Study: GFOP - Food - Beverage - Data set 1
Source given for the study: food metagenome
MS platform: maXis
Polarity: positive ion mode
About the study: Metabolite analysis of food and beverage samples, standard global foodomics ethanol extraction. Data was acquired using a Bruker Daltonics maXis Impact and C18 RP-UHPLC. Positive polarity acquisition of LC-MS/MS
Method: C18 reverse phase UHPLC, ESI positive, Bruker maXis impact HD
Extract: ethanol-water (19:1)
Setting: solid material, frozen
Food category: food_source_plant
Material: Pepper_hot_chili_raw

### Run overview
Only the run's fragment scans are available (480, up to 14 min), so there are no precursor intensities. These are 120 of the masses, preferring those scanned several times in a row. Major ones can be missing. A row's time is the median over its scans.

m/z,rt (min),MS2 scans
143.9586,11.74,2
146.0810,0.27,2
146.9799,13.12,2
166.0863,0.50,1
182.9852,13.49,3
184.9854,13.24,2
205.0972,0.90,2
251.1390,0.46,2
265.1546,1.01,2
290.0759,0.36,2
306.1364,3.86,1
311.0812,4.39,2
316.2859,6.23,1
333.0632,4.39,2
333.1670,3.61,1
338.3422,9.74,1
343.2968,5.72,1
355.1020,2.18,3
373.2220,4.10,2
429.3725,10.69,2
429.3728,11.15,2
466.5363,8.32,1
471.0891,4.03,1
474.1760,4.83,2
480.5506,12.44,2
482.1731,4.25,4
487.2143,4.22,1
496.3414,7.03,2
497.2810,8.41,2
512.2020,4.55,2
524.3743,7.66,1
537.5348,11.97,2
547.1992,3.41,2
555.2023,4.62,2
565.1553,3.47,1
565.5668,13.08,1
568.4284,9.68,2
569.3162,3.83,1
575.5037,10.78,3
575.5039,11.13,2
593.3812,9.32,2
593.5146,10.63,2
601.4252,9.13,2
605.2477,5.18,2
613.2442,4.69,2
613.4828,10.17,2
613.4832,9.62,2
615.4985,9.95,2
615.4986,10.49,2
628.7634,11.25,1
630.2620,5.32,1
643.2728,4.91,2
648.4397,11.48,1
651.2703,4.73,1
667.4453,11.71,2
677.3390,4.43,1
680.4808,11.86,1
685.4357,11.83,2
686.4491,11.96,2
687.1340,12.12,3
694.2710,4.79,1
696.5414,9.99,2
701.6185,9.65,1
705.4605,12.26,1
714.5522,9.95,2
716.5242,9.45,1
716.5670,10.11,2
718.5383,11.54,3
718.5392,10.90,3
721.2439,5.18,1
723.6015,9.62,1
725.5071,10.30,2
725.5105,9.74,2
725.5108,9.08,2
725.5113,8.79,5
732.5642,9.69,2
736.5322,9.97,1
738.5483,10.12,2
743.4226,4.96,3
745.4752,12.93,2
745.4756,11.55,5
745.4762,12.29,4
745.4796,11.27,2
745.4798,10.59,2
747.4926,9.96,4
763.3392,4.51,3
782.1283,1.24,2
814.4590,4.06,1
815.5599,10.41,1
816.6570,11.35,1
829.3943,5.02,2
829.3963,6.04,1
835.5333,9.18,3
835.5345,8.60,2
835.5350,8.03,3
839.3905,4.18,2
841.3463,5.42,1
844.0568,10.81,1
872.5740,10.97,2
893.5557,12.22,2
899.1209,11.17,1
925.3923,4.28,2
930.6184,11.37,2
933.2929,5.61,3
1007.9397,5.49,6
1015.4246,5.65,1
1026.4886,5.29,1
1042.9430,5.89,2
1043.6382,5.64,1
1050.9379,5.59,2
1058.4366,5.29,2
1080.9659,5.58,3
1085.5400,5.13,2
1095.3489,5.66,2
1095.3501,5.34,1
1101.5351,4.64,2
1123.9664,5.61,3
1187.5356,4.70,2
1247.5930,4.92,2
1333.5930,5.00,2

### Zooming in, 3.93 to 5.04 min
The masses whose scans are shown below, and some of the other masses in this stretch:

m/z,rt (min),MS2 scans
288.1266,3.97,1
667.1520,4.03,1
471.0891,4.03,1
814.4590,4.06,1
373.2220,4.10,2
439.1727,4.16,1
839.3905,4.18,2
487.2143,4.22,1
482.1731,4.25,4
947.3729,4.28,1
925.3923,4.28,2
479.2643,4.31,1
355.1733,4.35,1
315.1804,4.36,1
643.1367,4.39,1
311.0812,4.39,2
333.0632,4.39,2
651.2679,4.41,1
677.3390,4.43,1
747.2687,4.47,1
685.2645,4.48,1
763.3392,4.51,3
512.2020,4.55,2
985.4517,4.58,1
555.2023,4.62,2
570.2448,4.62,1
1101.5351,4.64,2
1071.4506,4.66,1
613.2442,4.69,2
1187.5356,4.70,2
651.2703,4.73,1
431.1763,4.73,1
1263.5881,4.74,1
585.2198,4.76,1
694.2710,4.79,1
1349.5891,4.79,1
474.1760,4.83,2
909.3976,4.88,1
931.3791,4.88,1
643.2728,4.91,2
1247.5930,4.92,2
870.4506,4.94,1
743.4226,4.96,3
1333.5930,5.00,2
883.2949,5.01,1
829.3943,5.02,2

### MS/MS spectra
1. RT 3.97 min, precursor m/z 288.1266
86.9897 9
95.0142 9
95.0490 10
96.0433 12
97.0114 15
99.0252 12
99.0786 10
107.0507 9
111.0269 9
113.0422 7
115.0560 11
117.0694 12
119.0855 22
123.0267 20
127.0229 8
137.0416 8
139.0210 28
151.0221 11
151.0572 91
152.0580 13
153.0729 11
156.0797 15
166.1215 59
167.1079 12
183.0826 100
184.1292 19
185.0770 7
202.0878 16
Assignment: Ion formula C13H22NO4S+; adduct and structure open. A better scan would help confirm this.

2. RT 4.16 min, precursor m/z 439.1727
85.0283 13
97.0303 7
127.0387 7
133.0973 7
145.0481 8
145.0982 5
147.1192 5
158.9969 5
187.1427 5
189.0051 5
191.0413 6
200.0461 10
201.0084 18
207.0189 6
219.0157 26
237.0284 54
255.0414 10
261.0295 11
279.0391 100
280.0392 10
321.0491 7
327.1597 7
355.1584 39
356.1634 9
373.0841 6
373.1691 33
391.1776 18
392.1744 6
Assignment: Low-mass fragments fit 133.0973 C5H13N2O2+, 85.0283 C4H5O2+.

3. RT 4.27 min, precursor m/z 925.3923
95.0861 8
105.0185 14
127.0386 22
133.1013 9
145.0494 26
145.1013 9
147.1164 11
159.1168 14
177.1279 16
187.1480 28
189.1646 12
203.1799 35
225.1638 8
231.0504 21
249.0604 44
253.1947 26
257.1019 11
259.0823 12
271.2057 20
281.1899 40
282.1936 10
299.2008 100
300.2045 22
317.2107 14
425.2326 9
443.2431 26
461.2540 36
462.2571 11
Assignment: Low-mass fragments fit 159.1168 C12H15+, 147.1164 C11H15+, 145.1013 C11H13+, 133.1013 C10H13+, 105.0185 C3H5O4+, 95.0861 C7H11+.

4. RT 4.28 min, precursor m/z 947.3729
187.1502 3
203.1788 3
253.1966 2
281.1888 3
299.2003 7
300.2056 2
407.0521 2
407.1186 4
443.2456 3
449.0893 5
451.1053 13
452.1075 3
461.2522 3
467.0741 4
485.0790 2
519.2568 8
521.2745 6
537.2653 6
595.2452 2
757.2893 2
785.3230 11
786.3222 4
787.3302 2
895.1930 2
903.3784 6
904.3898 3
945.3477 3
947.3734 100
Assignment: Precursor loses C6H10O5 to 785.3230.

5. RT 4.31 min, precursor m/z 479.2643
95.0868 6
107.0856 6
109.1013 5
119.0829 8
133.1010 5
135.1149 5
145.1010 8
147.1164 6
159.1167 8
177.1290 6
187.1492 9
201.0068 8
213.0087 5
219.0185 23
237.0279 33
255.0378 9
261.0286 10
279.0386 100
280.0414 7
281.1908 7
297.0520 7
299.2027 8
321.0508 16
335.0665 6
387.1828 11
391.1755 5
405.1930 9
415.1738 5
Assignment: Low-mass fragments fit 159.1167 C12H15+, 147.1164 C11H15+, 145.1010 C11H13+, 133.1010 C10H13+, 107.0856 C8H11+.

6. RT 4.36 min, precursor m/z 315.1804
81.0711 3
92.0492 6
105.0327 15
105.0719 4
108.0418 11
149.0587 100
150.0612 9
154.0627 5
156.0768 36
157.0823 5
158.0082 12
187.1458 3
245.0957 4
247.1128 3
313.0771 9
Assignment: Low-mass fragments fit 156.0768 C6H10N3O2+, 92.0492 C6H6N+.

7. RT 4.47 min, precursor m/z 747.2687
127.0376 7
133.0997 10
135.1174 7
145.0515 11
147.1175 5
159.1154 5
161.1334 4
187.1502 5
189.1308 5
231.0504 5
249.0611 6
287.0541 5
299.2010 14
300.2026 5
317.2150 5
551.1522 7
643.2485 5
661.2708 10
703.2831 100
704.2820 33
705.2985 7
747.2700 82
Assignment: Precursor loses C3H2O3 to 661.2708. Low-mass fragments fit 135.1174 C10H15+.

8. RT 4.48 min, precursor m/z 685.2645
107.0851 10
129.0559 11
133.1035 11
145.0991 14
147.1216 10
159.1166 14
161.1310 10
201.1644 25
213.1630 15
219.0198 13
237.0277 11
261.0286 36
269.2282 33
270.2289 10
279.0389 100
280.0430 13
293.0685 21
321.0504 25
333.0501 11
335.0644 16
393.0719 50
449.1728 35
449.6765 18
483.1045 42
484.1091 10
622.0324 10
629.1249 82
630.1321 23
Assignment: Low-mass fragments fit 159.1166 C12H15+, 107.0851 C8H11+.

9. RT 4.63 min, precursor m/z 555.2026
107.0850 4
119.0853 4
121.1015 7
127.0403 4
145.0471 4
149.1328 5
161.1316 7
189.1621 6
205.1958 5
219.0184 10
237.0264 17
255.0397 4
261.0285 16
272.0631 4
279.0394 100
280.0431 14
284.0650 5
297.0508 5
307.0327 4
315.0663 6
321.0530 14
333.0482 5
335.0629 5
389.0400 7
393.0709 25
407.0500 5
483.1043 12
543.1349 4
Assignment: Low-mass fragments fit 149.1328 C11H17+, 121.1015 C9H13+.

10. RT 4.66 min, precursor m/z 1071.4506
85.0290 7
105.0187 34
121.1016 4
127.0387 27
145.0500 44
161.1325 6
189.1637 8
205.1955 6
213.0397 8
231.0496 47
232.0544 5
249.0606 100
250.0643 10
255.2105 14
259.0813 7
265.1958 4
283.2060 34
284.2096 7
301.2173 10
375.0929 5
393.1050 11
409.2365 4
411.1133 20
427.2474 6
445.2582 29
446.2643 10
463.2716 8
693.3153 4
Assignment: Best ion formula, uncertain: C47H75O27+. This ion alone may not settle the call.
Peak assignments: 85.0290 = C4H5O2+; 105.0187 = C3H5O4+; 127.0387 = C6H7O3+; 145.0500 = C6H9O4+; 161.1325 = C12H17+; 189.1637 = C14H21+; 205.1955 = C15H25+; 213.0397 = C9H9O6+; 231.0496 = C9H11O7+; 249.0606 = C9H13O8+; 255.2105 = C19H27+; 259.0813 = C11H15O7+; 283.2060 = C20H27O+; 301.2173 = C20H29O2+; 375.0929 = C15H19O11+; 393.1050 = C15H21O12+; 411.1133 = C15H23O13+; 427.2474 = C26H35O5+; 445.2582 = C26H37O6+; 463.2716 = C26H39O7+; 693.3153 = C35H49O14+

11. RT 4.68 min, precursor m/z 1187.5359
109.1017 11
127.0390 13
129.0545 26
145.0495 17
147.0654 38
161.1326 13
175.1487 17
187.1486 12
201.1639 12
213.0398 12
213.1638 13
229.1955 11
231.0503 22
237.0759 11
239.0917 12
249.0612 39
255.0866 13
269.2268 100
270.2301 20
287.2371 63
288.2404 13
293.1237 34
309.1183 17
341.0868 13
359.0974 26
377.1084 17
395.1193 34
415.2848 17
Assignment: Low-mass fragments fit 161.1326 C12H17+, 127.0390 C6H7O3+, 109.1017 C8H13+.

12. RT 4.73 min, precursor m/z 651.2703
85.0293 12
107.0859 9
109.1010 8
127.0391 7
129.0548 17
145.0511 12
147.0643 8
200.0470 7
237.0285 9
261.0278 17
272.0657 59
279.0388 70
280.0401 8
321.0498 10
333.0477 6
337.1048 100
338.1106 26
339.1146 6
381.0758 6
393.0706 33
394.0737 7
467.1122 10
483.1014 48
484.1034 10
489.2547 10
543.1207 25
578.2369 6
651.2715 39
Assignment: Low-mass fragments fit 145.0511 C7H5N4+, 129.0548 C6H9O3+, 127.0391 C6H7O3+, 109.1010 C8H13+, 107.0859 C8H11+.

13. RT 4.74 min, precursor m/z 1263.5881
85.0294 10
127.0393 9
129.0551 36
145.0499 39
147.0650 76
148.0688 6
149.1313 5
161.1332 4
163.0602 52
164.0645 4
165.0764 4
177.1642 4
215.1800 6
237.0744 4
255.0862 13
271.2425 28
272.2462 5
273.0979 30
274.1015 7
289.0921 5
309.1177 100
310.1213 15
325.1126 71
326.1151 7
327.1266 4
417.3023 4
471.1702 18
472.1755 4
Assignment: Tentatively C=CC(C)(CCC=C(C)CCC=C(C)CCC=C(C)COC1OC(COC2OC(C)C(O)C(O)C2O)C(O)C(O)C1OC1OC(CO)C(O)C(O)C1O)OC1OC(CO)C(OC2OC(CO)C(O)C(O)C2O)C(O)C1OC1OC(CO)C(O)C(O)C1O or a related isomer (C56H94O31, [M+H]+). Likely class: Prenol lipids.
Peak assignments: 85.0294 = C4H5O2+; 127.0393 = C6H7O3+; 129.0551 = C6H9O3+; 145.0499 = C6H9O4+; 147.0650 = C6H11O4+; 163.0602 = C6H11O5+; 165.0764 = C6H13O5+; 215.1800 = C16H23+; 255.0862 = C12H15O6+; 271.2425 = C20H31+; 273.0979 = C12H17O7+; 289.0921 = C12H17O8+; 309.1177 = C12H21O9+; 325.1126 = C12H21O10+; 417.3023 = C26H41O4+; 471.1702 = C18H31O14+

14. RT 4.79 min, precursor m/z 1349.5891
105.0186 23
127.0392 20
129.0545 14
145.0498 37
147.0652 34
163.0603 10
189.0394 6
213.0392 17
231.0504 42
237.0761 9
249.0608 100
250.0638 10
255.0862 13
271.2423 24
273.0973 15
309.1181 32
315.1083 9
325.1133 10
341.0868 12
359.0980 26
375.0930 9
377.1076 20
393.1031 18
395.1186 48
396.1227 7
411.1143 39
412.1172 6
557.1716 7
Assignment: Low-mass fragments fit 145.0498 C6H9O4+, 127.0392 C6H7O3+, 105.0186 C3H5O4+.

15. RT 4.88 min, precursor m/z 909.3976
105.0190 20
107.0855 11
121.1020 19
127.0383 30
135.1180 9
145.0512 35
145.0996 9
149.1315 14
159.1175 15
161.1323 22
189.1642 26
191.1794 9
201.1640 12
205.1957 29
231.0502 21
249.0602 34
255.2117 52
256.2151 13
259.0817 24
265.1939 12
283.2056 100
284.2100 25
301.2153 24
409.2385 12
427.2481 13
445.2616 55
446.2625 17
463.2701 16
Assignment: Best ion formula, uncertain: C41H65O22+.
Peak assignments: 105.0190 = C3H5O4+; 107.0855 = C8H11+; 121.1020 = C9H13+; 127.0383 = C6H7O3+; 135.1180 = C10H15+; 159.1175 = C12H15+; 161.1323 = C12H17+; 189.1642 = C14H21+; 191.1794 = C14H23+; 201.1640 = C15H21+; 205.1957 = C15H25+; 231.0502 = C9H11O7+; 249.0602 = C9H13O8+; 255.2117 = C19H27+; 259.0817 = C11H15O7+; 283.2056 = C20H27O+; 301.2153 = C20H29O2+; 409.2385 = C26H33O4+; 427.2481 = C26H35O5+; 463.2701 = C26H39O7+

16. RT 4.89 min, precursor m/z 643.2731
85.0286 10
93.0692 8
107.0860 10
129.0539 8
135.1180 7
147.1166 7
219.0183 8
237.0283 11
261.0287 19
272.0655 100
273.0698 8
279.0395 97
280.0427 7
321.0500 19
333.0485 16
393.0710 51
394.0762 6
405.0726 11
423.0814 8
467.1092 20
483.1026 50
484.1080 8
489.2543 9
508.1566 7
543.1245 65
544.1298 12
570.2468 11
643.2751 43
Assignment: Best ion formula, uncertain: C32H44NaO12+. This ion alone may not settle the call.

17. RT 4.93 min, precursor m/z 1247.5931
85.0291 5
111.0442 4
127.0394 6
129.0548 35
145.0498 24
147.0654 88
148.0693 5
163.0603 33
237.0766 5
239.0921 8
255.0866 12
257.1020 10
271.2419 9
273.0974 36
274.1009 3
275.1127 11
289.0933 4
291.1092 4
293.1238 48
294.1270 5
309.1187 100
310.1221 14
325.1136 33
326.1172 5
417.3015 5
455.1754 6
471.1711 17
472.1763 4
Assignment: Tentatively C=CC(C)(CCC=C(C)CCC=C(C)CCC=C(C)COC1OC(COC2OC(C)C(O)C(O)C2O)C(OC2OC(C)C(OC3OC(CO)C(O)C(O)C3O)C(O)C2O)C(O)C1O)OC1OC(CO)C(O)C(O)C1OC1OC(CO)C(O)C(O)C1O or a related isomer (C56H94O30, [M+H]+). Likely class: Prenol lipids.
Peak assignments: 85.0291 = C4H5O2+; 111.0442 = C6H7O2+; 127.0394 = C6H7O3+; 129.0548 = C6H9O3+; 145.0498 = C6H9O4+; 147.0654 = C6H11O4+; 163.0603 = C6H11O5+; 237.0766 = C12H13O5+; 239.0921 = C12H15O5+; 255.0866 = C12H15O6+; 257.1020 = C12H17O6+; 271.2419 = C20H31+; 273.0974 = C12H17O7+; 275.1127 = C12H19O7+; 293.1238 = C12H21O8+; 309.1187 = C12H21O9+; 325.1136 = C12H21O10+; 417.3015 = C26H41O4+; 455.1754 = C18H31O13+; 471.1711 = C18H31O14+

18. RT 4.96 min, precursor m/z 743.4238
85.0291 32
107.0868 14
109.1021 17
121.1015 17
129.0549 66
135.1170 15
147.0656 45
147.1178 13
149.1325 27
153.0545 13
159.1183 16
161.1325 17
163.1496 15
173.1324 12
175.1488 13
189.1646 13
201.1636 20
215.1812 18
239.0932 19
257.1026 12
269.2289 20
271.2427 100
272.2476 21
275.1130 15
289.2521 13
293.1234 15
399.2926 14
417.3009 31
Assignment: Ion C38H63O14+, likely [M+H]+ of C38H62O14; structure open. Likely class: Prenol lipids.
Peak assignments: 85.0291 = C4H5O2+; 109.1021 = C8H13+; 121.1015 = C9H13+; 129.0549 = C6H9O3+; 135.1170 = C10H15+; 147.0656 = C6H11O4+; 147.1178 = C11H15+; 149.1325 = C11H17+; 153.0545 = C8H9O3+; 161.1325 = C12H17+; 173.1324 = C13H17+; 175.1488 = C13H19+; 189.1646 = C14H21+; 201.1636 = C15H21+; 257.1026 = C12H17O6+; 271.2427 = C20H31+; 275.1130 = C12H19O7+; 289.2521 = C20H33O+; 293.1234 = C12H21O8+; 417.3009 = C26H41O4+

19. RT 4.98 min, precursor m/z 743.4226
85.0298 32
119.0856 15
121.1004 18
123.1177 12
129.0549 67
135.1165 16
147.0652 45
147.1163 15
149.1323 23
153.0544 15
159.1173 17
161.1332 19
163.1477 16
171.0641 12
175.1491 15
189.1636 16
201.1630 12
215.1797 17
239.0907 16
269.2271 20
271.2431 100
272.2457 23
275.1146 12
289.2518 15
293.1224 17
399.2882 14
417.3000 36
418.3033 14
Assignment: Ion C38H63O14+, likely [M+H]+ of C38H62O14; structure open. Likely class: Prenol lipids.
Peak assignments: 119.0856 = C9H11+; 121.1004 = C9H13+; 123.1177 = C9H15+; 129.0549 = C6H9O3+; 135.1165 = C10H15+; 147.0652 = C6H11O4+; 147.1163 = C11H15+; 149.1323 = C11H17+; 153.0544 = C8H9O3+; 159.1173 = C12H15+; 161.1332 = C12H17+; 163.1477 = C12H19+; 175.1491 = C13H19+; 189.1636 = C14H21+; 215.1797 = C16H23+; 239.0907 = C12H15O5+; 269.2271 = C20H29+; 271.2431 = C20H31+; 289.2518 = C20H33O+; 293.1224 = C12H21O8+; 399.2882 = C26H39O3+; 417.3000 = C26H41O4+

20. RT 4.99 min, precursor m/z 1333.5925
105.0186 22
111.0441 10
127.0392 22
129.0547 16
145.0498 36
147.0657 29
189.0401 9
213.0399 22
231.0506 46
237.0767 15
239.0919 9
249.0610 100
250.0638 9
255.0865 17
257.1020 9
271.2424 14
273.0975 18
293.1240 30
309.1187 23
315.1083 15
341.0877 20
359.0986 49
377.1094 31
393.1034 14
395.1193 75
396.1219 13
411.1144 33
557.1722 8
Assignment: Low-mass fragments fit 129.0547 C6H9O3+, 127.0392 C6H7O3+, 111.0441 C6H7O2+, 105.0186 C3H5O4+.

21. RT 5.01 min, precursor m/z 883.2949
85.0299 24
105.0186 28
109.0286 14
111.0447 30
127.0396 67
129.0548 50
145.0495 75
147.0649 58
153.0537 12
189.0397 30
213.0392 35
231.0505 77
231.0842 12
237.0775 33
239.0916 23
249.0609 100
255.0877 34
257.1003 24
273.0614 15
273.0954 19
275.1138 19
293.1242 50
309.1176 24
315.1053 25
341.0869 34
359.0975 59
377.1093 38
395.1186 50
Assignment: Best ion formula, uncertain: C33H55O27+.
Peak assignments: 105.0186 = C3H5O4+; 109.0286 = C6H5O2+; 111.0447 = C6H7O2+; 127.0396 = C6H7O3+; 129.0548 = C6H9O3+; 145.0495 = C6H9O4+; 147.0649 = C6H11O4+; 189.0397 = C7H9O6+; 213.0392 = C9H9O6+; 231.0505 = C9H11O7+; 239.0916 = C12H15O5+; 249.0609 = C9H13O8+; 255.0877 = C12H15O6+; 273.0614 = C11H13O8+; 275.1138 = C12H19O7+; 293.1242 = C12H21O8+; 309.1176 = C12H21O9+; 341.0869 = C15H17O9+; 359.0975 = C15H19O10+; 377.1093 = C15H21O11+; 395.1186 = C15H23O12+

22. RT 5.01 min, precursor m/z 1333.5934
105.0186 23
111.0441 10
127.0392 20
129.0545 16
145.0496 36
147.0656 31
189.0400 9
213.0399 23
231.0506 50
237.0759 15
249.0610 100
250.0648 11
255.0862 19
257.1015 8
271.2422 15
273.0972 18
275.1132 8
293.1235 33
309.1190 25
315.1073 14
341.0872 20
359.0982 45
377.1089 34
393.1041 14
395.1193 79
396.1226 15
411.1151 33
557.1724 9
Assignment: Low-mass fragments fit 147.0656 C6H11O4+, 127.0392 C6H7O3+, 111.0441 C6H7O2+, 105.0186 C3H5O4+.

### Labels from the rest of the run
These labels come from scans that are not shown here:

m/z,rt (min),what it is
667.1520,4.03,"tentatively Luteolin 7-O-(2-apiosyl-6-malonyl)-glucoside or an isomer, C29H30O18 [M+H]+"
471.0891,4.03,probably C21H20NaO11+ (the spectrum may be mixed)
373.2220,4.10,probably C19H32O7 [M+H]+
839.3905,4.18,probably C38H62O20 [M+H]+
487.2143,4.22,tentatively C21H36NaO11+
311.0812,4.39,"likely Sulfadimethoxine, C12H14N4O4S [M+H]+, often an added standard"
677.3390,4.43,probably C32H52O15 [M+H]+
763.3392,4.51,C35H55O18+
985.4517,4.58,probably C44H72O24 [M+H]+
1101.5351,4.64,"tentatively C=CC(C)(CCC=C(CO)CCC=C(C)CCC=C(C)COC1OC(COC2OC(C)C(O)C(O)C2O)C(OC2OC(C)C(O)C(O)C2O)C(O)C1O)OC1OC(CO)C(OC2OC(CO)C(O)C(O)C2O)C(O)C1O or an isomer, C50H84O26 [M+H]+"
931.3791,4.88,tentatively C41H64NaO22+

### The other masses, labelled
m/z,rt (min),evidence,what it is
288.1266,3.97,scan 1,probably C13H22NO4S+
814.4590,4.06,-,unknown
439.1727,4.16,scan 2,unknown
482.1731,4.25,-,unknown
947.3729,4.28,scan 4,unknown
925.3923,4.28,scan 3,unknown
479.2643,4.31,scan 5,unknown
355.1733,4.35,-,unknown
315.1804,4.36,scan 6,unknown
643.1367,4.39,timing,"probably [2M+Na]+ of the molecule that gives 311.0812 (likely Sulfadimethoxine), often an added standard"
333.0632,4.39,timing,"probably [M+Na]+ of the molecule that gives 311.0812 (likely Sulfadimethoxine), often an added standard"
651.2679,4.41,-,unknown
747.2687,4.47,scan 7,unknown
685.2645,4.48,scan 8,unknown
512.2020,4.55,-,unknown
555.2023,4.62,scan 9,unknown
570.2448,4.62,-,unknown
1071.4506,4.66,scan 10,tentatively C47H75O27+
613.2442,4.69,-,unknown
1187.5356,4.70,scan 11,unknown
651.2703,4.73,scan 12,unknown
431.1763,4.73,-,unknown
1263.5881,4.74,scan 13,"tentatively C=CC(C)(CCC=C(C)CCC=C(C)CCC=C(C)COC1OC(COC2OC(C)C(O)C(O)C2O)C(O)C(O)C1OC1OC(CO)C(O)C(O)C1O)OC1OC(CO)C(OC2OC(CO)C(O)C(O)C2O)C(O)C1OC1OC(CO)C(O)C(O)C1O or an isomer, C56H94O31 [M+H]+"
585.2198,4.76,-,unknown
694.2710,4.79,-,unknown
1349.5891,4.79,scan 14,unknown
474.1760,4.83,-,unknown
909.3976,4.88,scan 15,tentatively C41H65O22+
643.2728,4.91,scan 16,tentatively C32H44NaO12+
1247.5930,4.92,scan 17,"tentatively C=CC(C)(CCC=C(C)CCC=C(C)CCC=C(C)COC1OC(COC2OC(C)C(O)C(O)C2O)C(OC2OC(C)C(OC3OC(CO)C(O)C(O)C3O)C(O)C2O)C(O)C1O)OC1OC(CO)C(O)C(O)C1OC1OC(CO)C(O)C(O)C1O or an isomer, C56H94O30 [M+H]+"
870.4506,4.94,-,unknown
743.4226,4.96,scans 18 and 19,probably C38H62O14 [M+H]+
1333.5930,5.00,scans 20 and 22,unknown
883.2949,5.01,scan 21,tentatively C33H55O27+
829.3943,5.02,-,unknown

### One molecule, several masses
- At 4.39 min, 3 masses probably come from one molecule, likely Sulfadimethoxine (C12H14N4O4S), often an added standard: 311.0812 [M+H]+, 333.0632 [M+Na]+ and 643.1367 [2M+Na]+.